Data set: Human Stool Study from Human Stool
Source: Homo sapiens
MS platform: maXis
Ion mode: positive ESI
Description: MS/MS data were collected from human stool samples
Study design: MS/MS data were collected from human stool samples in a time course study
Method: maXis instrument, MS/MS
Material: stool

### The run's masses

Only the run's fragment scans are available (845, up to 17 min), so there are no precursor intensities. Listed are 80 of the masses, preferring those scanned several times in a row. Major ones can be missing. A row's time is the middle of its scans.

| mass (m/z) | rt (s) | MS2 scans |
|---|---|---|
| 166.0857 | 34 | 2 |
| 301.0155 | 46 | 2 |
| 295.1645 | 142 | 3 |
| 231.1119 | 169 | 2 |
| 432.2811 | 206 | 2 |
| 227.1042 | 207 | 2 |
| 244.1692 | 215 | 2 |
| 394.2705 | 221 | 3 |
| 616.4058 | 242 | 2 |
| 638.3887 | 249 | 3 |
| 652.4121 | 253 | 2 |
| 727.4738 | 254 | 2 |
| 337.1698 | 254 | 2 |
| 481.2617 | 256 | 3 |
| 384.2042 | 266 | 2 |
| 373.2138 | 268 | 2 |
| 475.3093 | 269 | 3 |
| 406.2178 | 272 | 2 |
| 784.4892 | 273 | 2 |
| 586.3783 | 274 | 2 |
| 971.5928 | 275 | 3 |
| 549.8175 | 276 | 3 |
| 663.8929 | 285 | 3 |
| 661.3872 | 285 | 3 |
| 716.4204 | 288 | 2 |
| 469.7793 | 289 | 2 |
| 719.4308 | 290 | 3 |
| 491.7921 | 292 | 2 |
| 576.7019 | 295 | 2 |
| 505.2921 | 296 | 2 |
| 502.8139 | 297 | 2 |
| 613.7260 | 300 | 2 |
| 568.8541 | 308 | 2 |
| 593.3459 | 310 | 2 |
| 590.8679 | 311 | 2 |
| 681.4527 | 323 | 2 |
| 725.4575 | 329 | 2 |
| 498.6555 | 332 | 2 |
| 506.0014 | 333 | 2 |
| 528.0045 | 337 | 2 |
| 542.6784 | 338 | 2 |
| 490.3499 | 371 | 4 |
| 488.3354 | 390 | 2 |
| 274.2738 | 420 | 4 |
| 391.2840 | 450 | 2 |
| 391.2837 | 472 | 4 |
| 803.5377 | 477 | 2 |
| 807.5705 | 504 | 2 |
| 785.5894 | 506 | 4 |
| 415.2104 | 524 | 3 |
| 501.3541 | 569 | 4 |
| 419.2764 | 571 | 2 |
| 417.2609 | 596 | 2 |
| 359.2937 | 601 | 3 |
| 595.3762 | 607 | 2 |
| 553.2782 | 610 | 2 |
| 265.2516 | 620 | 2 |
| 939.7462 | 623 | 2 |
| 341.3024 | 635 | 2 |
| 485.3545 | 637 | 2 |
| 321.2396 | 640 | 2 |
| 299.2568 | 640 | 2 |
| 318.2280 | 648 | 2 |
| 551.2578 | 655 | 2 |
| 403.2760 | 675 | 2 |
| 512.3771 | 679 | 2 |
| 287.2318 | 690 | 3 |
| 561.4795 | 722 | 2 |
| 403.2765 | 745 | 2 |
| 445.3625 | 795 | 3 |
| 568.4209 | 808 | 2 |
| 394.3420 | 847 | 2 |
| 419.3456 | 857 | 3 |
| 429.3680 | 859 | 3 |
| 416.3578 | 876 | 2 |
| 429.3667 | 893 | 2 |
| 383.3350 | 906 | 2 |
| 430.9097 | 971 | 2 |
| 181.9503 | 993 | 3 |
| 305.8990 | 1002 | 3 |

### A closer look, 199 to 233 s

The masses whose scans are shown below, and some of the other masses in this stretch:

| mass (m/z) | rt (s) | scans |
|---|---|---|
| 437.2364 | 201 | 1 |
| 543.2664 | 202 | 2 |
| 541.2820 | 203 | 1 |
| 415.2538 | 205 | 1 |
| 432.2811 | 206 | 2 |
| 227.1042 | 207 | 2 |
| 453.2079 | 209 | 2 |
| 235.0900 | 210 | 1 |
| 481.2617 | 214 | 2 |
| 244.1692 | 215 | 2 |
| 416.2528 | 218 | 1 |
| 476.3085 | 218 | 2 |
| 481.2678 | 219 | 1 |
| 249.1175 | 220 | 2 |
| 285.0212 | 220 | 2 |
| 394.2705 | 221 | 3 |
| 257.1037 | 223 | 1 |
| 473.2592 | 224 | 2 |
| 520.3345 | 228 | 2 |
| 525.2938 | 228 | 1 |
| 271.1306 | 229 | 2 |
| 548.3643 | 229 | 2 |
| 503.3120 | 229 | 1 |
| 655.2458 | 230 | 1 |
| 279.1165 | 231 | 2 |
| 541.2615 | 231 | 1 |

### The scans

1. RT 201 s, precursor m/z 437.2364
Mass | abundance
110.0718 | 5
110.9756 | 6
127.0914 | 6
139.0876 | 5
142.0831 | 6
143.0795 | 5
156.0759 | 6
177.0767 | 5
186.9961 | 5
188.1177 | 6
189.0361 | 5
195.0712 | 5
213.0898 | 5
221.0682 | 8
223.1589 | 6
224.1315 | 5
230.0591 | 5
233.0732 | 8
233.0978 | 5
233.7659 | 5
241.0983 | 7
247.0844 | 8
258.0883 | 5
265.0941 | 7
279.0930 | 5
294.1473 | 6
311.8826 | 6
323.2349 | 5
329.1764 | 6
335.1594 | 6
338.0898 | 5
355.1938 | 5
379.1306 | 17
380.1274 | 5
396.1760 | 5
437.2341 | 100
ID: Tentative composition C18H38NaO10+. This ion alone may not settle the call.

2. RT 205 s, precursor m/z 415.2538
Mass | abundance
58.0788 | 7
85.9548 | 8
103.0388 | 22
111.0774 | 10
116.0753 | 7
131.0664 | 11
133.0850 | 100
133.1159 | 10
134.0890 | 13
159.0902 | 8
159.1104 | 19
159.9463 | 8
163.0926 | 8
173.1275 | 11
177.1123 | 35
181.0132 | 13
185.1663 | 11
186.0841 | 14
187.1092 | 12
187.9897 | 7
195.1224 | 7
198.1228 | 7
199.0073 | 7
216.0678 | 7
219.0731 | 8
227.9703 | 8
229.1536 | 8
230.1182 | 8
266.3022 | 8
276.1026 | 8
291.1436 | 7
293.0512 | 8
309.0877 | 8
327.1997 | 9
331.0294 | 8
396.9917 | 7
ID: Tentatively Nonaethylene glycol, OCCOCCOCCOCCOCCOCCOCCOCCOCCO (C18H38O10, [M+H]+). This scan alone may not settle the call. Estimated probability 0.64.
Possible structures for C18H38O10 [M+H]+ (probability): Nonaethylene glycol, OCCOCCOCCOCCOCCOCCOCCOCCOCCO (0.64); COCOCOCCCOCOCCCOCOCCCOCCOCCO (0.03); something else (0.33)
Peaks: m/z 327.1997 C14H31O8+ loss of C4H8O2; m/z 195.1224 C8H19O5+; m/z 187.1092 C13H15O+; m/z 177.1123 C8H17O4+; m/z 133.0850 C6H13O3+; m/z 103.0388 C4H7O3+

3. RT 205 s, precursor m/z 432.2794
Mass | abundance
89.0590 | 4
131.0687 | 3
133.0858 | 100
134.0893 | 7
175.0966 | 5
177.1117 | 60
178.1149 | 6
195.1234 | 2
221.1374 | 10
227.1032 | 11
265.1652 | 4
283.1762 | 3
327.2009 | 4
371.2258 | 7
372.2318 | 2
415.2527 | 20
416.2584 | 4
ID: Comes out with scan 2, and the two masses fit one molecule, C18H38O10, as [M+H]+ there and [M+NH4]+ here. [M+NH4]+ of C18H38O10: Nonaethylene glycol, OCCOCCOCCOCCOCCOCCOCCOCCOCCO. Estimated probability 0.90. Class: Organooxygen compounds.
Possible structures for C18H38O10 [M+NH4]+ (probability): Nonaethylene glycol, OCCOCCOCCOCCOCCOCCOCCOCCOCCO (0.90); something else (0.10)
Peaks: m/z 415.2527 C18H39O10+ loss of NH3; m/z 371.2258 C16H35O9+ (piece *OCCOCCOCCOCCOCCOCCOCCOCCO); m/z 227.1032 C15H15O2+; m/z 221.1374 C10H21O5+ (piece *CCOCCOCCOCCOCCO); m/z 177.1117 C8H17O4+ (piece *CCOCCOCCOCCO); m/z 175.0966 C8H15O4+; m/z 133.0858 C6H13O3+ (piece *CCOCCOCCO)

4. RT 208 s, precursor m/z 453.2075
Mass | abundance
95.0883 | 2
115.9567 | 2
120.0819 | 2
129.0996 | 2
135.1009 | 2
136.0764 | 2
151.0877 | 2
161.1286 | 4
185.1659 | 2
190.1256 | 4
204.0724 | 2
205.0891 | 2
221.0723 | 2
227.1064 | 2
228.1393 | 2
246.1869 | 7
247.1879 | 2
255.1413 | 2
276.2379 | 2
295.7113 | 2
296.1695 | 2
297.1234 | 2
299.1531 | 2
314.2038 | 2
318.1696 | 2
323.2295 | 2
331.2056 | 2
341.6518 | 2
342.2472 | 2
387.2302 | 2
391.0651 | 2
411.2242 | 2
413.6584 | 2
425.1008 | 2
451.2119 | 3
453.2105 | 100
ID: Appears at about the same time as scan 3, and the two masses fit one molecule, C18H38O10, as [M+NH4]+ there and [M+K]+ here. From this scan alone: Losses from the precursor: C12H20O10 to 129.0996. Fragments with one fitting formula: 135.1009 C6H15O3+. No formula scored well. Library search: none.

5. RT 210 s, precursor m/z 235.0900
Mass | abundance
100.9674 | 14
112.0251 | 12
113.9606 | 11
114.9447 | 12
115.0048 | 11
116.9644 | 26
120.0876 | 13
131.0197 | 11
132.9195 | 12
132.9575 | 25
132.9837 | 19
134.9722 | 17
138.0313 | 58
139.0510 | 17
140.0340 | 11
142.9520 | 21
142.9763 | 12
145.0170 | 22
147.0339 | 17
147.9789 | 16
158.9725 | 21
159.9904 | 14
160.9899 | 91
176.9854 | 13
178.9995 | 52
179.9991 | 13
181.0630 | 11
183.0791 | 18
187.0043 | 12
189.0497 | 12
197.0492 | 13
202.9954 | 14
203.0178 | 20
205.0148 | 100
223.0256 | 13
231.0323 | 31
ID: Likely iron adduct ion: FeC11H19N2+. Estimated probability 0.83.

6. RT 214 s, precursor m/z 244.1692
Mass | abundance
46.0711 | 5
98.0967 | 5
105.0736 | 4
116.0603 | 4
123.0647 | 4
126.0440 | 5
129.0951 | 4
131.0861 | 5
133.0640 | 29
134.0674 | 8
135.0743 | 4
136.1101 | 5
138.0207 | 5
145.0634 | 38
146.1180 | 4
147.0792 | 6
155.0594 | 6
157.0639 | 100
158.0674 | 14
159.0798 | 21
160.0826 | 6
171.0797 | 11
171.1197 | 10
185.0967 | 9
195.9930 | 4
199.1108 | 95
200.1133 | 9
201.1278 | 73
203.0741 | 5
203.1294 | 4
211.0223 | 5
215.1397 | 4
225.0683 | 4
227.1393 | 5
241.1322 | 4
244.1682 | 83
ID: Ion formula C16H22NO+; adduct and structure open. Estimated probability 1.00. Class: Morphinans.
Peaks: m/z 244.1682 C16H22NO+ (precursor); m/z 201.1278 C14H17O+ loss of C2H5N; m/z 199.1108 C14H15O+ loss of C2H7N; m/z 185.0967 C13H13O+ loss of C3H9N; m/z 171.0797 C12H11O+ loss of C4H11N; m/z 159.0798 C11H11O+ loss of C5H11N; m/z 157.0639 C11H9O+ loss of C5H13N; m/z 147.0792 C10H11O+ loss of C6H11N; m/z 145.0634 C10H9O+ loss of C6H13N; m/z 136.1101 C9H14N+ loss of C7H8O; m/z 133.0640 C9H9O+ loss of C7H13N; m/z 131.0861 C10H11+ loss of C6H11NO; m/z 98.0967 C6H12N+ loss of C10H10O

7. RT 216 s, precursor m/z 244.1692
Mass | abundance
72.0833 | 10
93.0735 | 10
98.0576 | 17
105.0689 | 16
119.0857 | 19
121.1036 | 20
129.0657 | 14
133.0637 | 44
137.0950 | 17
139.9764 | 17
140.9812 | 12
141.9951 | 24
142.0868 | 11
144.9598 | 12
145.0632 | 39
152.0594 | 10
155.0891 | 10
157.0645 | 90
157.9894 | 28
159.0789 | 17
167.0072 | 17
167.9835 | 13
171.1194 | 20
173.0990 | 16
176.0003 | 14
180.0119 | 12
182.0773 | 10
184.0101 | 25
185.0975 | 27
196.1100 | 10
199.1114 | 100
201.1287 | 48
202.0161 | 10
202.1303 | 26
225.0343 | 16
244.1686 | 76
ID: Tentatively 3-Hydroxymorphinan, Oc1ccc2c(c1)C13CCCCC1C(C2)NCC3 (C16H21NO, [M+H]+). Estimated probability 0.58.
Possible structures for C16H21NO [M+H]+ (probability): 3-Hydroxymorphinan, Oc1ccc2c(c1)C13CCCCC1C(C2)NCC3 (0.58); Oc1ccc2c(c1)CC1NCCC23CCCCC13 (0.19); Oc1cccc2c1CC1NCCC23CCCCC13 (0.07); something else (0.16)
Peaks: m/z 244.1686 C16H22NO+ (precursor); m/z 201.1287 C14H17O+ loss of C2H5N; m/z 199.1114 C14H15O+ loss of C2H7N; m/z 196.1100 C14H14N+; m/z 185.0975 C13H13O+ loss of C3H9N; m/z 159.0789 C11H11O+ loss of C5H11N; m/z 157.0645 C11H9O+ loss of C5H13N; m/z 145.0632 C10H9O+ loss of C6H13N; m/z 137.0950 C9H13O+ loss of C7H9N; m/z 133.0637 C9H9O+ loss of C7H13N; m/z 119.0857 C9H11+ loss of C7H11NO; m/z 105.0689 C8H9+ loss of C8H13NO

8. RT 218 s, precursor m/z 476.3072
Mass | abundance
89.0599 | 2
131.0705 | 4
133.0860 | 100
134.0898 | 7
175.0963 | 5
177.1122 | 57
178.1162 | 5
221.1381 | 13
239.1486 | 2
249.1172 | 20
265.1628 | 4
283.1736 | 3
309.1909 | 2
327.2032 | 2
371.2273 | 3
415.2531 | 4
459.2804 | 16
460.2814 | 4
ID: Likely decaethylene glycol, OCCOCCOCCOCCOCCOCCOCCOCCOCCOCCO (C20H42O11, [M+NH4]+). Estimated probability 0.87. Class: Organooxygen compounds.
Possible structures for C20H42O11 [M+NH4]+ (probability): decaethylene glycol, OCCOCCOCCOCCOCCOCCOCCOCCOCCOCCO (0.87); something else (0.13)
Peaks: m/z 459.2804 C20H43O11+ loss of NH3; m/z 415.2531 C18H39O10+ (piece *OCCOCCOCCOCCOCCOCCOCCOCCOCCO); m/z 221.1381 C10H21O5+ (piece *CCOCCOCCOCCOCCO); m/z 177.1122 C8H17O4+ (piece *CCOCCOCCOCCO); m/z 175.0963 C8H15O4+; m/z 133.0860 C6H13O3+ (piece *CCOCCOCCO)

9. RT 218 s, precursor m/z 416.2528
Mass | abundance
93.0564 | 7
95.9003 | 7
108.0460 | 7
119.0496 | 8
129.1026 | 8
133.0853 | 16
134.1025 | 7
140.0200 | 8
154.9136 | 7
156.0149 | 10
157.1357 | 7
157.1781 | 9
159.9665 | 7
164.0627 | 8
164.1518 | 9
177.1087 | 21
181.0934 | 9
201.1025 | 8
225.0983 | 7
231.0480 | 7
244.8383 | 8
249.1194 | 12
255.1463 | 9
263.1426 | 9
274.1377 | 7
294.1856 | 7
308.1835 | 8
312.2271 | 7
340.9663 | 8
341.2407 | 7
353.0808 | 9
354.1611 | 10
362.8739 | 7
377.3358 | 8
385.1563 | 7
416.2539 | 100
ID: Tentative composition C21H35N3NaO4+. This ion alone may not settle the call. Estimated probability 0.76.
Peaks: m/z 416.2539 C21H35N3NaO4+ (precursor); m/z 294.1856 C20H24NO+; m/z 274.1377 C14H21NNaO3+ loss of C7H14N2O; m/z 263.1426 C19H19O+; m/z 255.1463 C14H20N2NaO+ loss of C7H15NO3; m/z 249.1194 C11H18N2NaO3+ loss of C10H17NO; m/z 225.0983 C12H14N2NaO+ loss of C9H21NO3; m/z 201.1025 C12H13N2O+; m/z 181.0934 C7H14N2NaO2+; m/z 129.1026 C6H13N2O+; m/z 119.0496 C8H7O+

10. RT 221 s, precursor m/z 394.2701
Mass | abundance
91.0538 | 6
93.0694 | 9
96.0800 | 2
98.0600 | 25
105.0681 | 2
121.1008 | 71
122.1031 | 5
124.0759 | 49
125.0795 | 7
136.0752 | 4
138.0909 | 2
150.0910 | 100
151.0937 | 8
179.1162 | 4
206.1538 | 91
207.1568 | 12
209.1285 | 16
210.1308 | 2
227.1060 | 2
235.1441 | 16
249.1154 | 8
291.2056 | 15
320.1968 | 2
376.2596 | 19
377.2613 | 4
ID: Tentative composition C21H36N3O4+. Estimated probability 0.80.
Peaks: m/z 376.2596 C21H34N3O3+ loss of H2O; m/z 291.2056 C17H27N2O2+ loss of C4H9NO2; m/z 235.1441 C13H19N2O2+ loss of C8H17NO2; m/z 209.1285 C11H17N2O2+ loss of C10H19NO2; m/z 206.1538 C13H20NO+ loss of C8H16N2O3; m/z 150.0910 C9H12NO+; m/z 124.0759 C7H10NO+; m/z 121.1008 C9H13+; m/z 98.0600 C5H8NO+; m/z 93.0694 C7H9+; m/z 91.0538 C7H7+

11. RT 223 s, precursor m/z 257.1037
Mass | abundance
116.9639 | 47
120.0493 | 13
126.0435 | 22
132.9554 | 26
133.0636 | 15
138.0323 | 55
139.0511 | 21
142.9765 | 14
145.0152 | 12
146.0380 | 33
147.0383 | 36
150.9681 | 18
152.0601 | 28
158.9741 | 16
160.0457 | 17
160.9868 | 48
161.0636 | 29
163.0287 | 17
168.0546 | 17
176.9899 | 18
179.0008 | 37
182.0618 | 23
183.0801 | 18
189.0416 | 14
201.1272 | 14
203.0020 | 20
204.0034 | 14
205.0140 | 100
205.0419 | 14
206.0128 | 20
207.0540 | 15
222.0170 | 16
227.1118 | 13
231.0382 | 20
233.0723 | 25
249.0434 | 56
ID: Likely metal adduct ion. This scan alone may not settle the call. Estimated probability 0.64.

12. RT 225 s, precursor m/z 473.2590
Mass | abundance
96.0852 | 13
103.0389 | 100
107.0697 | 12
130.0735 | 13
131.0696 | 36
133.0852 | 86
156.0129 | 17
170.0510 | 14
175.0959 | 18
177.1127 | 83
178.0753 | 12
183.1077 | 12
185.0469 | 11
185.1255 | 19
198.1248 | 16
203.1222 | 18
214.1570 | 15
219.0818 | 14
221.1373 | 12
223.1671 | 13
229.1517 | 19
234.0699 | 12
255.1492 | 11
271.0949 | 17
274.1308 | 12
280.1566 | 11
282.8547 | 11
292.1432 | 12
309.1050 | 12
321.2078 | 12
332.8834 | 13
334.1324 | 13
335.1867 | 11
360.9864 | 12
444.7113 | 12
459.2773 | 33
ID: Tentative composition C20H41O12+. This scan alone may not settle the call. Estimated probability 0.77.
Peaks: m/z 321.2078 C19H29O4+; m/z 223.1671 C14H23O2+; m/z 221.1373 C10H21O5+; m/z 219.0818 C16H11O+; m/z 177.1127 C8H17O4+; m/z 175.0959 C8H15O4+; m/z 133.0852 C6H13O3+; m/z 131.0696 C6H11O3+; m/z 107.0697 C4H11O3+; m/z 103.0389 C4H7O3+

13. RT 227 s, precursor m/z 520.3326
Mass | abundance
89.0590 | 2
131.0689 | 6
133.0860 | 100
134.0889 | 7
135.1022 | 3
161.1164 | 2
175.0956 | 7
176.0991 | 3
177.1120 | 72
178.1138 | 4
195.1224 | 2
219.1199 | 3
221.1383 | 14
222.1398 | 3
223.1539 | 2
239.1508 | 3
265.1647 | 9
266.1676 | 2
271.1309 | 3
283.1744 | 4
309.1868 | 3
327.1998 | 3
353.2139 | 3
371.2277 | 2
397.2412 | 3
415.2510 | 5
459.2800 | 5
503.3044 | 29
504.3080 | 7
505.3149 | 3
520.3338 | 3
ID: Likely undecaethylene glycol, OCCOCCOCCOCCOCCOCCOCCOCCOCCOCCOCCO (C22H46O12, [M+NH4]+). This scan alone may not settle the call. Estimated probability 0.78.
Possible structures for C22H46O12 [M+NH4]+ (probability): undecaethylene glycol, OCCOCCOCCOCCOCCOCCOCCOCCOCCOCCOCCO (0.78); something else (0.22)
Peaks: m/z 520.3338 C22H50NO12+ (precursor); m/z 503.3044 C22H47O12+ loss of NH3; m/z 459.2800 C20H43O11+ (piece *OCCOCCOCCOCCOCCOCCOCCOCCOCCOCCO); m/z 415.2510 C18H39O10+ (piece *OCCOCCOCCOCCOCCOCCOCCOCCOCCO); m/z 283.1744 C12H27O7+ (piece *OCCOCCOCCOCCOCCOCCO); m/z 265.1647 C12H25O6+ (piece *CCOCCOCCOCCOCCOCCO); m/z 221.1383 C10H21O5+ (piece *CCOCCOCCOCCOCCO); m/z 177.1120 C8H17O4+ (piece *CCOCCOCCOCCO); m/z 175.0956 C8H15O4+; m/z 133.0860 C6H13O3+ (piece *CCOCCOCCO); m/z 131.0689 C6H11O3+

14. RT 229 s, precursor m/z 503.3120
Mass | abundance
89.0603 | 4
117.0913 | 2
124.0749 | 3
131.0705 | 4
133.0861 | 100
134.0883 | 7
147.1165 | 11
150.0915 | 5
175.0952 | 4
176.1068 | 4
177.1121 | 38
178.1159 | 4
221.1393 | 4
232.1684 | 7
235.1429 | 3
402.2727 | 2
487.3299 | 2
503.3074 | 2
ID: Tentatively undecaethylene glycol, OCCOCCOCCOCCOCCOCCOCCOCCOCCOCCOCCO (C22H46O12, [M+H]+). Estimated probability 0.61. Class: Organooxygen compounds.
Possible structures for C22H46O12 [M+H]+ (probability): undecaethylene glycol, OCCOCCOCCOCCOCCOCCOCCOCCOCCOCCOCCO (0.61); something else (0.39)
Peaks: m/z 503.3074 C22H47O12+ (precursor); m/z 177.1121 C8H17O4+; m/z 147.1165 C11H15+; m/z 133.0861 C6H13O3+

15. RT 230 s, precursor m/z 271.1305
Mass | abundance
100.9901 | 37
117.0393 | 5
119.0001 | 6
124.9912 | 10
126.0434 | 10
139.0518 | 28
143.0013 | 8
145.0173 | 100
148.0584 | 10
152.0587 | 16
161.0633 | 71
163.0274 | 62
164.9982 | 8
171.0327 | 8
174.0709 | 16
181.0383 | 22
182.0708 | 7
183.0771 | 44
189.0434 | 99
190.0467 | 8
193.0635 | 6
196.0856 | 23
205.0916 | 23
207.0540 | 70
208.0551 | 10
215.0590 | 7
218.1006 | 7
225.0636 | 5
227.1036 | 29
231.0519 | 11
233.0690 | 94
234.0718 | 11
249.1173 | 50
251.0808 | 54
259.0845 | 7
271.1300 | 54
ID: Likely calcium adduct ion: CaC9H24N2O3Na+. Estimated probability 0.55.

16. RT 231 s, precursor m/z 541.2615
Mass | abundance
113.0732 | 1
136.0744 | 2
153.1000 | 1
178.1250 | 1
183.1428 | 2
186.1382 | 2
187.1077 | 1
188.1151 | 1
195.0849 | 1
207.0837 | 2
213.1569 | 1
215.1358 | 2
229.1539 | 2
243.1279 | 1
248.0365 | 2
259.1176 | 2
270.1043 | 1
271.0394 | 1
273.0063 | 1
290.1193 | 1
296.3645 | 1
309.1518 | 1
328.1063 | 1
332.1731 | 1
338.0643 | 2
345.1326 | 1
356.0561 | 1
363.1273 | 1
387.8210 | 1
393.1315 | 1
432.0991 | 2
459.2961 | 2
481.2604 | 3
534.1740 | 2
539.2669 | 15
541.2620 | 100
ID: Comes out with scan 13, and the two masses fit one molecule, C22H46O12, as [M+NH4]+ there and [M+K]+ here. So this ion is probably C22H46KO12+.

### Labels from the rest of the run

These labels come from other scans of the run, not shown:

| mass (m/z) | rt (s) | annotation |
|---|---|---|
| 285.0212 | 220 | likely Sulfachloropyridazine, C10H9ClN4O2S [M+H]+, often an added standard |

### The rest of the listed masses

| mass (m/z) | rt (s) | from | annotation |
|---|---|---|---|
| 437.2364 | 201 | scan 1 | tentatively C18H38NaO10+ |
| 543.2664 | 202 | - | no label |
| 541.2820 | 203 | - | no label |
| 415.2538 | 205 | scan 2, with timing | probably [M+H]+ of the molecule that gives 432.2811 (Nonaethylene glycol), usually a lab contaminant |
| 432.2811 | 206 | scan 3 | Nonaethylene glycol, C18H38O10 [M+NH4]+, usually a lab contaminant |
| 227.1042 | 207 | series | probably an ethoxylated polymer, one of a series 44.026 Da apart in neutral mass |
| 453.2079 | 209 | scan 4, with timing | probably [M+K]+ of the molecule that gives 432.2811 (Nonaethylene glycol), usually a lab contaminant |
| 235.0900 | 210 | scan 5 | probably an iron adduct ion, in a PEG-type series, so probably a contaminant |
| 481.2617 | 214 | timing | probably [M+Na]+ of the molecule that gives 476.3085 (likely decaethylene glycol), usually a lab contaminant |
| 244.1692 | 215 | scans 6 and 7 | tentatively 3-Hydroxymorphinan, C16H21NO [M+H]+ |
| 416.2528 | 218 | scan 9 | tentatively C21H35N3NaO4+ |
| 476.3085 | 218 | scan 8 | likely decaethylene glycol, C20H42O11 [M+NH4]+, usually a lab contaminant |
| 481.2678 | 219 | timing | probably [M+Na]+ of the molecule that gives 476.3085 (likely decaethylene glycol), usually a lab contaminant |
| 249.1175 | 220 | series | probably an ethoxylated polymer, one of a series 44.026 Da apart in neutral mass |
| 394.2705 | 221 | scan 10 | tentatively C21H36N3O4+ |
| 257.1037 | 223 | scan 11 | probably a metal adduct ion, in a PEG-type series, so probably a contaminant |
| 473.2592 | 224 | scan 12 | tentatively C20H41O12+ |
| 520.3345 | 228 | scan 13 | likely undecaethylene glycol, C22H46O12 [M+NH4]+, usually a lab contaminant |
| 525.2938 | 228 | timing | probably [M+Na]+ of the molecule that gives 520.3345 (likely undecaethylene glycol), usually a lab contaminant |
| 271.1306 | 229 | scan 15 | probably a calcium adduct ion, in a PEG-type series, so probably a contaminant |
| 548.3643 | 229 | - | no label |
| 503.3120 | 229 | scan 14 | tentatively undecaethylene glycol, C22H46O12 [M+H]+, usually a lab contaminant |
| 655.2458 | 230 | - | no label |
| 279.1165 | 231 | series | probably an ethoxylated polymer, one of a series 44.026 Da apart in neutral mass |
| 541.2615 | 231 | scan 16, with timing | probably [M+K]+ of the molecule that gives 520.3345 (likely undecaethylene glycol), usually a lab contaminant |

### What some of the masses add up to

- At 206 s, 3 masses probably come from one molecule, Nonaethylene glycol (C18H38O10), usually a lab contaminant: 432.2811 [M+NH4]+, 415.2538 [M+H]+ and 453.2079 [M+K]+.
- At 218 s, 3 masses probably come from one molecule, likely decaethylene glycol (C20H42O11), usually a lab contaminant: 476.3085 [M+NH4]+, 481.2617 [M+Na]+ and 481.2678 [M+Na]+.
- At 228 s, 3 masses probably come from one molecule, likely undecaethylene glycol (C22H46O12), usually a lab contaminant: 520.3345 [M+NH4]+, 525.2938 [M+Na]+ and 541.2615 [M+K]+.